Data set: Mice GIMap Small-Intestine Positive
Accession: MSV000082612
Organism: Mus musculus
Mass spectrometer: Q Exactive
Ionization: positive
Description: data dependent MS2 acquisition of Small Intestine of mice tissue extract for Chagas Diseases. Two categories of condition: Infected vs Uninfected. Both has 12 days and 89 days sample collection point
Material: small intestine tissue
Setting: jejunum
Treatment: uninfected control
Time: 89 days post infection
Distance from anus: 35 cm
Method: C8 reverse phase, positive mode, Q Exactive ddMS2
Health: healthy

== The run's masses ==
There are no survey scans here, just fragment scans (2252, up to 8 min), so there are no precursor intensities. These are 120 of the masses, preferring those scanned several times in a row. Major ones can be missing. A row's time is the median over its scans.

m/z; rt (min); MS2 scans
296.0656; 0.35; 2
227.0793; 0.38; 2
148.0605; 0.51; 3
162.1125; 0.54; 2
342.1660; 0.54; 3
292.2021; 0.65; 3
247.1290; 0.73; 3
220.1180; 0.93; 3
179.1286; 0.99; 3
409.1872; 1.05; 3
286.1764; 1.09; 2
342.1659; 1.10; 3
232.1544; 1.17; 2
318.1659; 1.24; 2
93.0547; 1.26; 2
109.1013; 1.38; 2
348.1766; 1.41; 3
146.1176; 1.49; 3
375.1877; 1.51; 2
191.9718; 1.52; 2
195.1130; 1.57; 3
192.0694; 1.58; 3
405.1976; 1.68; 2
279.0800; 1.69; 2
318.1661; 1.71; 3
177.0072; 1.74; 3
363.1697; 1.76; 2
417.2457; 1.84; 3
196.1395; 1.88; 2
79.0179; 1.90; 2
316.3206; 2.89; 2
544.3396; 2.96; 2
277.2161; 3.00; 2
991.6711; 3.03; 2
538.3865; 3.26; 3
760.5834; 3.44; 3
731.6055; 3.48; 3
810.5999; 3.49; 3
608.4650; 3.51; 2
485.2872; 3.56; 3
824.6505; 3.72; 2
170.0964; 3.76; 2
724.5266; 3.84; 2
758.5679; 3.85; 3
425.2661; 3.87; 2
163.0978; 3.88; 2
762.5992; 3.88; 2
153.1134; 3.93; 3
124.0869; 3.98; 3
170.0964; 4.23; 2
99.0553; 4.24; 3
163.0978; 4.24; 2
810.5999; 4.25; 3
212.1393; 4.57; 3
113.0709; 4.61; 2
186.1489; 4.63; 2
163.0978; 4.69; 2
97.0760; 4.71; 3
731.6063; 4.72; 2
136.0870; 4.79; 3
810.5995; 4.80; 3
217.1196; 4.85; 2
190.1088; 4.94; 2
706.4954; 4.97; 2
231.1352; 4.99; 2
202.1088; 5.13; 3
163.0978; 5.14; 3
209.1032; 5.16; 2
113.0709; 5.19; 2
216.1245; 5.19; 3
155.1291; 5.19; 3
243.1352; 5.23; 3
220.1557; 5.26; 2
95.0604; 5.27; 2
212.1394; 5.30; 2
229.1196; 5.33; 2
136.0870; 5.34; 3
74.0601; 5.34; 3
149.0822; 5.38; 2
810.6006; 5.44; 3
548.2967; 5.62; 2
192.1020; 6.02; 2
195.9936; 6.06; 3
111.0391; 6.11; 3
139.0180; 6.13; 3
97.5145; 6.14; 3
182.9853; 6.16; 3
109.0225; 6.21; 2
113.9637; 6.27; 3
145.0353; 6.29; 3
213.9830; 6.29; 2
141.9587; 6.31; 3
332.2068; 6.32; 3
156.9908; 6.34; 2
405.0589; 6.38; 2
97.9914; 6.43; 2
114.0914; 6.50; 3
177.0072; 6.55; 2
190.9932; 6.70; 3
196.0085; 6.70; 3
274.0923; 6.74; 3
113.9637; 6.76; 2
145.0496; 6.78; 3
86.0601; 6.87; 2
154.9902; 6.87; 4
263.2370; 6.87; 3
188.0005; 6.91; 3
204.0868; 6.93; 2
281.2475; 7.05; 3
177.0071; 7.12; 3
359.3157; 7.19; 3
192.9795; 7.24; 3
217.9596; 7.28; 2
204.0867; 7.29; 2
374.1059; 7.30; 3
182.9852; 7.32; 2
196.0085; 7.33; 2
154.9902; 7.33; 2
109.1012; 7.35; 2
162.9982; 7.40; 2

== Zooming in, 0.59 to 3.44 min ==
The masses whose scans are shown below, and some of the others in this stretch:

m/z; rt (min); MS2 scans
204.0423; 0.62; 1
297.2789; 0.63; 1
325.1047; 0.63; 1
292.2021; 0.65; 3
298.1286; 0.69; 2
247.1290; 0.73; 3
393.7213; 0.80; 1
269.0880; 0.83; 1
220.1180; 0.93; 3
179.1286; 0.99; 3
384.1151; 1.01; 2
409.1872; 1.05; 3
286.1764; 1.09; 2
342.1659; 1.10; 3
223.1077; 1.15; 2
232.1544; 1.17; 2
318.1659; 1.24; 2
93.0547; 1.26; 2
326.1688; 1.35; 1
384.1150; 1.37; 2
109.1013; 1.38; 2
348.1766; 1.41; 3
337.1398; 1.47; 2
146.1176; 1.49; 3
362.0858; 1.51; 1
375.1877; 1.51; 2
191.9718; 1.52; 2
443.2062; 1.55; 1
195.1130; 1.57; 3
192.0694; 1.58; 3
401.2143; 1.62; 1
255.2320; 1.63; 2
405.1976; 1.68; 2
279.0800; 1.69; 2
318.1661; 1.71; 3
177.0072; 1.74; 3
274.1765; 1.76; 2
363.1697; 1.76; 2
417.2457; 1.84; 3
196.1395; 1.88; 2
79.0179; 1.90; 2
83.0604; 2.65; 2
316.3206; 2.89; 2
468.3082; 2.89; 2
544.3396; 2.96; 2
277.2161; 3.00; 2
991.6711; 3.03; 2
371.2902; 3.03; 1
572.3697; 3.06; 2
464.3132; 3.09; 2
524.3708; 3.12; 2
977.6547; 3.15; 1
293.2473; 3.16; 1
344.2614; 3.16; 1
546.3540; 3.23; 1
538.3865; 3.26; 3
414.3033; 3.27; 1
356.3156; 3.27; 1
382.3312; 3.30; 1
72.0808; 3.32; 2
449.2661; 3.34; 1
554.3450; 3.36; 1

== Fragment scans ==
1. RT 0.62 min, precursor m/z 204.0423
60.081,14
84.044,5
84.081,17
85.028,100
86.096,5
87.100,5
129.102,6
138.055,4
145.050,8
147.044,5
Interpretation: [M+K]+ of C9H11NO2, probably Phenylalanine, NC(Cc1ccccc1)C(=O)O. This ion alone may not settle the call. Estimated probability 0.71.
Assigned peaks: 147.044: C9H7O2+ | 138.055: C7H8NO2+ loss of C2H3K | 85.028: C4H5O2+ | 84.081: C5H10N+ | 84.044: C4H6NO+

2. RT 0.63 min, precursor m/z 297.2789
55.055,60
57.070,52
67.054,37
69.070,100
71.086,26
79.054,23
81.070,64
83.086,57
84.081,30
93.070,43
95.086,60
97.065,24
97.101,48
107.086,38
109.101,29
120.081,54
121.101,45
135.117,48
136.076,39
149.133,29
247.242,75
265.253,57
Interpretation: Precursor loses CH4O to 265.253. By mass alone: 109.101 C8H13+, 97.101 C7H13+, 97.065 C6H9O+, 95.086 C7H11+, 93.070 C7H9+, 84.081 C5H10N+, 83.086 C6H11+, 81.070 C6H9+, 79.054 C6H7+, 71.086 C5H11+, 69.070 C5H9+, 67.054 C5H7+, 57.070 C4H9+, 55.055 C4H7+. Often a marker: 84.081 (lysine or pipecolate immonium); isomers are possible. No formula scored well. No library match.

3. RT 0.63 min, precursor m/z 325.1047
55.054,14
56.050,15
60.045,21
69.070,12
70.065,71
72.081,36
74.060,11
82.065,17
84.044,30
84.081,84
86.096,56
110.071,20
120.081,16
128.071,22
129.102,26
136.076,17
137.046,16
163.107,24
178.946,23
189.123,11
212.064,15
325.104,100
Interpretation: By mass alone: 163.107 C6H15N2O3+, 137.046 C5H5N4O+, 136.076 C8H10NO+, 129.102 C6H13N2O+, 128.071 C6H10NO2+, 120.081 C8H10N+, 110.071 C5H8N3+, 86.096 C5H12N+, 84.081 C5H10N+, 84.044 C4H6NO+, 82.065 C5H8N+, 74.060 C3H8NO+, 72.081 C4H10N+, 70.065 C4H8N+, 69.070 C5H9+, 60.045 C2H6NO+, 56.050 C3H6N+, 55.054 C4H7+. Often a marker: 136.076 (tyrosine immonium), 120.081 (phenylalanine immonium), 110.071 (histidine immonium); isomers are possible. Ranked ion formulas (unconfirmed): C15H13N6O3+, score 0.23. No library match.

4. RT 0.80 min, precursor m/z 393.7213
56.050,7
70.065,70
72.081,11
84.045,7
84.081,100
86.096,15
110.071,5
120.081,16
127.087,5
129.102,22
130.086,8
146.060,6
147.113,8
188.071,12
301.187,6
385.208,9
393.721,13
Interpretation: By mass alone: 147.113 C6H15N2O2+, 130.086 C6H12NO2+, 129.102 C6H13N2O+, 127.087 C6H11N2O+, 120.081 C8H10N+, 110.071 C5H8N3+, 86.096 C5H12N+, 84.081 C5H10N+, 84.045 C4H6NO+, 72.081 C4H10N+, 70.065 C4H8N+, 56.050 C3H6N+. Often a marker: 120.081 (phenylalanine immonium), 86.096 (leucine or isoleucine immonium), 84.081 (lysine or pipecolate immonium); isomers are possible. No formula scored well. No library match.

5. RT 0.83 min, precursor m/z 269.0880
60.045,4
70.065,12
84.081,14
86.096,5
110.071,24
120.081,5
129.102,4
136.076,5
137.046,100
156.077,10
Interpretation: Tentatively Inosine, O=c1nc[nH]c2c1ncn2C1OC(CO)C(O)C1O (C10H12N4O5, [M+H]+). Estimated probability 0.66.
Candidates for C10H12N4O5 [M+H]+, with the chance of each: 0.66 Inosine, O=c1nc[nH]c2c1ncn2C1OC(CO)C(O)C1O | 0.04 Allopurinol riboside, OCC1OC(n2ncc3c(O)ncnc32)C(O)C1O | 0.30 not listed
Assigned peaks: 156.077: C6H10N3O2+ | 137.046: C5H5N4O+ | 136.076: C8H10NO+ | 120.081: C8H10N+ | 110.071: C5H8N3+ | 84.081: C5H10N+ | 70.065: C4H8N+ | 60.045: C2H6NO+

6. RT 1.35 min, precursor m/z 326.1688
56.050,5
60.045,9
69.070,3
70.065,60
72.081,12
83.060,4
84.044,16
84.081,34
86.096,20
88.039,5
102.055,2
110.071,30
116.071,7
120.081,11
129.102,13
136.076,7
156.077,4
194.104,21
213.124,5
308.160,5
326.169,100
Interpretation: Ion formula probably C13H25N3NaO5+. Estimated probability 0.80.
Assigned peaks: 326.169: C13H25N3NaO5+ (precursor) | 213.124: C10H17N2O3+ | 156.077: C6H10N3O2+ | 136.076: C8H10NO+ | 129.102: C6H13N2O+ | 120.081: C8H10N+ | 116.071: C5H10NO2+ | 110.071: C5H8N3+ | 102.055: C4H8NO2+ | 88.039: C3H6NO2+ | 86.096: C5H12N+ | 84.081: C5H10N+ | 84.044: C4H6NO+ | 83.060: C4H7N2+ | 72.081: C4H10N+ | 70.065: C4H8N+ | 69.070: C5H9+ | 60.045: C2H6NO+ | 56.050: C3H6N+

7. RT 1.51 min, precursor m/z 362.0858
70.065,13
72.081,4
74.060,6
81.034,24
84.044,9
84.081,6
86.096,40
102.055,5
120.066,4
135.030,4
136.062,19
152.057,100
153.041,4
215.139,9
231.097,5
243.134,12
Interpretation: Tentatively COP(=O)(O)OCC1OC(n2cnc3c(=O)[nH]c(N)nc32)CC1O or a related isomer (C11H16N5O7P, [M+H]+). Estimated probability 0.51.
Candidates for C11H16N5O7P [M+H]+, with the chance of each: 0.41 COP(=O)(O)OCC1OC(n2cnc3c(=O)[nH]c(N)nc32)CC1O | 0.59 not listed
Assigned peaks: 153.041: C5H5N4O2+ | 152.057: C5H6N5O+ | 136.062: C5H6N5+ | 135.030: C5H3N4O+ | 120.066: C4H10NO3+ | 102.055: C4H8NO2+ | 86.096: C5H12N+ | 84.081: C5H10N+ | 84.044: C4H6NO+ | 81.034: C5H5O+ | 74.060: C3H8NO+ | 72.081: C4H10N+ | 70.065: C4H8N+

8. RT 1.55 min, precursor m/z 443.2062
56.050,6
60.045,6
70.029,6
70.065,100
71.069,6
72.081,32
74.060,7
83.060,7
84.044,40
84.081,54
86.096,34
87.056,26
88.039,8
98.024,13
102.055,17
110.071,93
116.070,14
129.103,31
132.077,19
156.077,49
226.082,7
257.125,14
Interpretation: By mass alone: 156.077 C6H10N3O2+, 129.103 C6H13N2O+, 116.070 C5H10NO2+, 110.071 C5H8N3+, 102.055 C4H8NO2+, 98.024 C4H4NO2+, 88.039 C3H6NO2+, 87.056 C3H7N2O+, 86.096 C5H12N+, 84.081 C5H10N+, 84.044 C4H6NO+, 83.060 C4H7N2+, 74.060 C3H8NO+, 72.081 C4H10N+, 70.065 C4H8N+, 70.029 C3H4NO+, 60.045 C2H6NO+, 56.050 C3H6N+. Often a marker: 110.071 (histidine immonium), 86.096 (leucine or isoleucine immonium), 84.081 (lysine or pipecolate immonium); isomers are possible. No formula scored well. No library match.

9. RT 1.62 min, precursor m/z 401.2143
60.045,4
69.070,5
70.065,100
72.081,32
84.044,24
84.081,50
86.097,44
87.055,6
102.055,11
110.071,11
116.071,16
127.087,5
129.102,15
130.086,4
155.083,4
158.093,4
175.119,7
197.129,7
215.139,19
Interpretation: By mass alone: 129.102 C6H13N2O+, 116.071 C5H10NO2+, 110.071 C5H8N3+, 102.055 C4H8NO2+, 87.055 C3H7N2O+, 86.097 C5H12N+, 84.081 C5H10N+, 84.044 C4H6NO+, 72.081 C4H10N+, 70.065 C4H8N+. Often a marker: 86.097 (leucine or isoleucine immonium), 84.081 (lysine or pipecolate immonium), 84.044 (glutamate or glutamine fragment); isomers are possible. Ranked ion formulas (unconfirmed): C16H29N6O6+, score 0.30. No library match.

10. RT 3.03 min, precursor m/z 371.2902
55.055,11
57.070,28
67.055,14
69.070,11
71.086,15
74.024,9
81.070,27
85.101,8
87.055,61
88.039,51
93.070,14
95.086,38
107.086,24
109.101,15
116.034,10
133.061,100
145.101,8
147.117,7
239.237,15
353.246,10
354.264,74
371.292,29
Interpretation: [M+H]+ of C20H38N2O4; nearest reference C(=O)(CCCCCCCCCCCCCCC)NC(CC(N)=O)C(=O)O, or a close isomer. Chain isomers are possible.
Assigned peaks: 371.292: C20H39N2O4+ (precursor) | 133.061: C4H9N2O3+ | 116.034: C4H6NO3+ | 109.101: C8H13+ | 95.086: C7H11+ | 93.070: C7H9+ | 88.039: C3H6NO2+ | 87.055: C3H7N2O+ | 85.101: C6H13+ | 81.070: C6H9+ | 74.024: C2H4NO2+ | 71.086: C5H11+ | 69.070: C5H9+ | 67.055: C5H7+ | 57.070: C4H9+ | 55.055: C4H7+

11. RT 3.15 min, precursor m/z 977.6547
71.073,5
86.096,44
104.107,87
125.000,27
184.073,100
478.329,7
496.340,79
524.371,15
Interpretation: By mass alone: 104.107 C5H14NO+, 86.096 C5H12N+. Often a marker: 104.107 (choline); isomers are possible. No formula scored well. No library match.

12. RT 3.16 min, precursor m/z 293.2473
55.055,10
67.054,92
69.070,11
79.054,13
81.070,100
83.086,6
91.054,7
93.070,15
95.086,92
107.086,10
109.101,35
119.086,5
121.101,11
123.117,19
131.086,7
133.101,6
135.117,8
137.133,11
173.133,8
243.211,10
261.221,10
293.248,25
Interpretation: A weak lead: FA 18:3 methyl ester, C19H32O2, [M+H]+. Estimated probability 0.84.
Assigned peaks: 293.248: C19H33O2+ (precursor) | 261.221: C18H29O+ loss of CH4O | 243.211: C18H27+ | 137.133: C10H17+ | 135.117: C10H15+ | 133.101: C10H13+ | 131.086: C10H11+ | 123.117: C9H15+ | 121.101: C9H13+ | 119.086: C9H11+ | 109.101: C8H13+ | 107.086: C8H11+ | 95.086: C7H11+ | 93.070: C7H9+ | 91.054: C7H7+ | 83.086: C6H11+ | 81.070: C6H9+ | 79.054: C6H7+ | 69.070: C5H9+ | 67.054: C5H7+ | 55.055: C4H7+

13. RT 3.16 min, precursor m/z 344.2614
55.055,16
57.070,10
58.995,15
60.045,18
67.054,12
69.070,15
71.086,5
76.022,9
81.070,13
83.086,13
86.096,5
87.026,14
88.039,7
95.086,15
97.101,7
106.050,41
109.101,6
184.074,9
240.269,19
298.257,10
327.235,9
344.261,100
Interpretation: C19H38NO2S+; most likely C19H37NO2S as [M+H]+. No structure assigned. A better scan would help confirm this. Estimated probability 0.78.
Candidates for C19H37NO2S [M+H]+, with the chance of each: 0.15 CCCCCCCCCCCCCCCC1NC(C(=O)O)CS1 (in silico) | 0.85 not listed
Assigned peaks: 344.261: C19H38NO2S+ (precursor) | 327.235: C19H35O2S+ loss of NH3 | 298.257: C18H36NS+ loss of CH2O2 | 240.269: C16H34N+ | 109.101: C8H13+ | 97.101: C7H13+ | 95.086: C7H11+ | 88.039: C3H6NO2+ | 87.026: C4H7S+ | 86.096: C5H12N+ | 83.086: C6H11+ | 81.070: C6H9+ | 76.022: C2H6NS+ | 71.086: C5H11+ | 69.070: C5H9+ | 67.054: C5H7+ | 60.045: C2H6NO+ | 58.995: C2H3S+ | 57.070: C4H9+ | 55.055: C4H7+

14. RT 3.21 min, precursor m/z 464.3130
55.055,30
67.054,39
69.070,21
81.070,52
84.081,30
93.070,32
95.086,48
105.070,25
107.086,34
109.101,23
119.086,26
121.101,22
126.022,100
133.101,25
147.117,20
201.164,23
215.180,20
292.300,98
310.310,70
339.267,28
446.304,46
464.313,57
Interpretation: A weak lead: LPE O-18:2, C23H46NO6P, [M+H]+. Estimated probability 0.55.
Assigned peaks: 464.313: C23H47NO6P+ (precursor) | 446.304: C23H45NO5P+ loss of H2O | 339.267: C17H40O4P+ | 310.310: C20H40NO+ | 292.300: C20H38N+ | 215.180: C16H23+ | 201.164: C15H21+ | 147.117: C11H15+ | 133.101: C10H13+ | 121.101: C9H13+ | 119.086: C9H11+ | 109.101: C8H13+ | 107.086: C8H11+ | 105.070: C8H9+ | 95.086: C7H11+ | 93.070: C7H9+ | 84.081: C5H10N+ | 81.070: C6H9+ | 69.070: C5H9+ | 67.054: C5H7+ | 55.055: C4H7+

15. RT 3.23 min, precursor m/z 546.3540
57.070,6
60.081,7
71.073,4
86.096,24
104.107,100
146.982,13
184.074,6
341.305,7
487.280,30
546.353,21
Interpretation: C26H54NNaO7P+; most likely C26H54NO7P as [M+Na]+. No structure assigned. Estimated probability 0.98. Class: Glycerophospholipids.
Assigned peaks: 546.353: C26H54NNaO7P+ (precursor) | 487.280: C23H45NaO7P+ loss of C3H9N | 341.305: C21H41O3+ | 146.982: C2H5NaO4P+ | 104.107: C5H14NO+ | 86.096: C5H12N+ | 60.081: C3H10N+ | 57.070: C4H9+

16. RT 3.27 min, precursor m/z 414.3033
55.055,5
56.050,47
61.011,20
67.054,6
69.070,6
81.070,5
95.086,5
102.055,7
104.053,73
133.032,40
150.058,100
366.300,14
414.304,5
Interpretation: Probably FA 18:1 amide of methionine, C23H43NO3S, as [M+H]+. Estimated probability 0.77.
Assigned peaks: 414.304: C23H44NO3S+ (precursor) | 366.300: C22H40NO3+ loss of CH4S | 150.058: C5H12NO2S+ | 133.032: C5H9O2S+ | 104.053: C4H10NS+ | 102.055: C4H8NO2+ | 95.086: C7H11+ | 81.070: C6H9+ | 69.070: C5H9+ | 67.054: C5H7+ | 61.011: C2H5S+ | 56.050: C3H6N+ | 55.055: C4H7+

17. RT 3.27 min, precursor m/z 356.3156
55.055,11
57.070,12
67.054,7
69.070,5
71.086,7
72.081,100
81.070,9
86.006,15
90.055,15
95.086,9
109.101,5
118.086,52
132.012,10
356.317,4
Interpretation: C21H42NO3+; most likely C21H41NO3 as [M+H]+. No structure assigned. Estimated probability 0.96.
Assigned peaks: 356.317: C21H42NO3+ (precursor) | 118.086: C5H12NO2+ | 109.101: C8H13+ | 95.086: C7H11+ | 90.055: C3H8NO2+ | 81.070: C6H9+ | 72.081: C4H10N+ | 71.086: C5H11+ | 69.070: C5H9+ | 67.054: C5H7+ | 57.070: C4H9+ | 55.055: C4H7+

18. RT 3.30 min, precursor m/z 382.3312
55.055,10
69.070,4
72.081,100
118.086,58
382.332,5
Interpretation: A weak lead: FA 18:1 amide of valine, C23H43NO3, [M+H]+. Estimated probability 0.60.
Assigned peaks: 382.332: C23H44NO3+ (precursor) | 118.086: C5H12NO2+ | 72.081: C4H10N+ | 69.070: C5H9+ | 55.055: C4H7+

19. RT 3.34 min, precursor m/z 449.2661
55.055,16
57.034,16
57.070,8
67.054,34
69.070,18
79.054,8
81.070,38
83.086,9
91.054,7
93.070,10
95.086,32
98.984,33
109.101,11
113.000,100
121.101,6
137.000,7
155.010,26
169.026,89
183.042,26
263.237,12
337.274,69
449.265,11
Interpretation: Tentatively CCCCCC=CCC=CCCCCCCCC(=O)OCC(O)COP(=O)(O)OC or a related isomer (C22H41O7P, [M+H]+). Estimated probability 0.51.
Assigned peaks: 449.265: C22H42O7P+ (precursor) | 337.274: C21H37O3+ | 263.237: C18H31O+ | 183.042: C5H12O5P+ | 169.026: C4H10O5P+ | 155.010: C3H8O5P+ | 137.000: C3H6O4P+ | 121.101: C9H13+ | 113.000: CH6O4P+ | 109.101: C8H13+ | 98.984: H4O4P+ | 95.086: C7H11+ | 93.070: C7H9+ | 91.054: C7H7+ | 83.086: C6H11+ | 81.070: C6H9+ | 79.054: C6H7+ | 69.070: C5H9+ | 67.054: C5H7+ | 57.070: C4H9+ | 57.034: C3H5O+ | 55.055: C4H7+

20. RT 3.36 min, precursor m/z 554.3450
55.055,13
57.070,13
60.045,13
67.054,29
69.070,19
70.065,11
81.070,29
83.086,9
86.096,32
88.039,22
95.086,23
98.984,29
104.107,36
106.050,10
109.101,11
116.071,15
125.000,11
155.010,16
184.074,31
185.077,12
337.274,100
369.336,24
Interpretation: Probably LPS 20:0, C26H52NO9P, as [M+H]+. A better scan would help confirm this. Estimated probability 0.76.
Assigned peaks: 369.336: C23H45O3+ | 337.274: C21H37O3+ | 184.074: C5H15NO4P+ | 155.010: C3H8O5P+ | 125.000: C2H6O4P+ | 116.071: C5H10NO2+ | 109.101: C8H13+ | 106.050: C3H8NO3+ | 104.107: C5H14NO+ | 98.984: H4O4P+ | 95.086: C7H11+ | 88.039: C3H6NO2+ | 86.096: C5H12N+ | 83.086: C6H11+ | 81.070: C6H9+ | 70.065: C4H8N+ | 69.070: C5H9+ | 67.054: C5H7+ | 60.045: C2H6NO+ | 57.070: C4H9+ | 55.055: C4H7+

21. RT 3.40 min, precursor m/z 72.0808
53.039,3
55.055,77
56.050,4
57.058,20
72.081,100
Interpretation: The ion is C4H10N+. Estimated probability 1.00.
Assigned peaks: 72.081: C4H10N+ (precursor) | 56.050: C3H6N+ loss of CH4 | 55.055: C4H7+ loss of NH3

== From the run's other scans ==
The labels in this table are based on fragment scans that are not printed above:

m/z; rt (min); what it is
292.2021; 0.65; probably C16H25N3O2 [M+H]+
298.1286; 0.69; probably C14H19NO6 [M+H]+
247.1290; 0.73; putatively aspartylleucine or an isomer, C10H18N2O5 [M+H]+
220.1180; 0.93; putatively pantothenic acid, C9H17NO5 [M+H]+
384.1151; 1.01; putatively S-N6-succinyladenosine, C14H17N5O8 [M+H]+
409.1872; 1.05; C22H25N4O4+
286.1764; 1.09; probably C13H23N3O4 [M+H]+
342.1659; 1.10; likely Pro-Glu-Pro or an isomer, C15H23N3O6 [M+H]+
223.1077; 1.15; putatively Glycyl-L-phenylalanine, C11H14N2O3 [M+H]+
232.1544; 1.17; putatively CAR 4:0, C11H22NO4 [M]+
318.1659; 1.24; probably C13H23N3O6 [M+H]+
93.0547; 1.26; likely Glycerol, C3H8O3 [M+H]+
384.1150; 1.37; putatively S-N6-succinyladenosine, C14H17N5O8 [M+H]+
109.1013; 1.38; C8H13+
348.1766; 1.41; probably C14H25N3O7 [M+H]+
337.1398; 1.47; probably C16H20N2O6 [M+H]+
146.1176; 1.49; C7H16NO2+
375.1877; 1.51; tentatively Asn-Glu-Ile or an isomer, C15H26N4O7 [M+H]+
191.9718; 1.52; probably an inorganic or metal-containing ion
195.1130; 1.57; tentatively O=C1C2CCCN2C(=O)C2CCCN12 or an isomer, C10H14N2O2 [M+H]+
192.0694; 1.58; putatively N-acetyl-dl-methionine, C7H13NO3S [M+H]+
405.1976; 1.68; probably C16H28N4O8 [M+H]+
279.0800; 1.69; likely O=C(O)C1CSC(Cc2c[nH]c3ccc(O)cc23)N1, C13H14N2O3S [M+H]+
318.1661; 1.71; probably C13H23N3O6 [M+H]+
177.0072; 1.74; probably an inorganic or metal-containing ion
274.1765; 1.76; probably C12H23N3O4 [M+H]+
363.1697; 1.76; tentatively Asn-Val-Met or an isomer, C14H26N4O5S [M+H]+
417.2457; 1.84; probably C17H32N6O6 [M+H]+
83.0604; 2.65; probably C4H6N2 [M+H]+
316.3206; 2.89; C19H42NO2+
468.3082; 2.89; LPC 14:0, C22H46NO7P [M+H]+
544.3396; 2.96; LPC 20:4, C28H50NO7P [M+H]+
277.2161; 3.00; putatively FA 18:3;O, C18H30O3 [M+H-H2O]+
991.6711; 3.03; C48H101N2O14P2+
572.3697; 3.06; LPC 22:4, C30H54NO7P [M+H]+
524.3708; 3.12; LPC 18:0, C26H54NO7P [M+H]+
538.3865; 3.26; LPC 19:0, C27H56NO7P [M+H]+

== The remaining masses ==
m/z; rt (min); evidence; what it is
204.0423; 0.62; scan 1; likely Phenylalanine, C9H11NO2 [M+K]+
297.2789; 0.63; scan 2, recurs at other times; unassigned (perhaps background, or a peak's tail)
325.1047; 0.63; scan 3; unassigned
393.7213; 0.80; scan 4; unassigned
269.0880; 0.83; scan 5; tentatively Inosine, C10H12N4O5 [M+H]+
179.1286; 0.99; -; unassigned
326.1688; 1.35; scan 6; tentatively C13H25N3NaO5+
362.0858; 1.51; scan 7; tentatively COP(=O)(O)OCC1OC(n2cnc3c(=O)[nH]c(N)nc32)CC1O or an isomer, C11H16N5O7P [M+H]+
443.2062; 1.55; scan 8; unassigned
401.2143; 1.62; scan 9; unassigned
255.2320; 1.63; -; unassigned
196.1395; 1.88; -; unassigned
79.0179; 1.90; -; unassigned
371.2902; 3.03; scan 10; tentatively CCCCCCCCCCCCCCCC(=O)NC(CC(N)=O)C(=O)O or an isomer, C20H38N2O4 [M+H]+
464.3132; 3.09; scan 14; tentatively LPE O-18:2, C23H46NO6P [M+H]+
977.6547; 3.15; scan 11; unassigned
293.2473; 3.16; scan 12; tentatively FA 18:3 methyl ester, C19H32O2 [M+H]+
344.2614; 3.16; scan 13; probably C19H37NO2S [M+H]+
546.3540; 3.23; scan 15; probably C26H54NO7P [M+Na]+
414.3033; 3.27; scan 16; likely FA 18:1 amide of methionine, C23H43NO3S [M+H]+
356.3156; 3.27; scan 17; probably C21H41NO3 [M+H]+
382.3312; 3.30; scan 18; tentatively FA 18:1 amide of valine, C23H43NO3 [M+H]+
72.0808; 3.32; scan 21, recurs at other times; C4H10N+ (perhaps background, or a peak's tail)
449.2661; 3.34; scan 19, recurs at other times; tentatively CCCCCC=CCC=CCCCCCCCC(=O)OCC(O)COP(=O)(O)OC or an isomer, C22H41O7P [M+H]+ (perhaps background, or a peak's tail)
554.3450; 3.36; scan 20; likely LPS 20:0, C26H52NO9P [M+H]+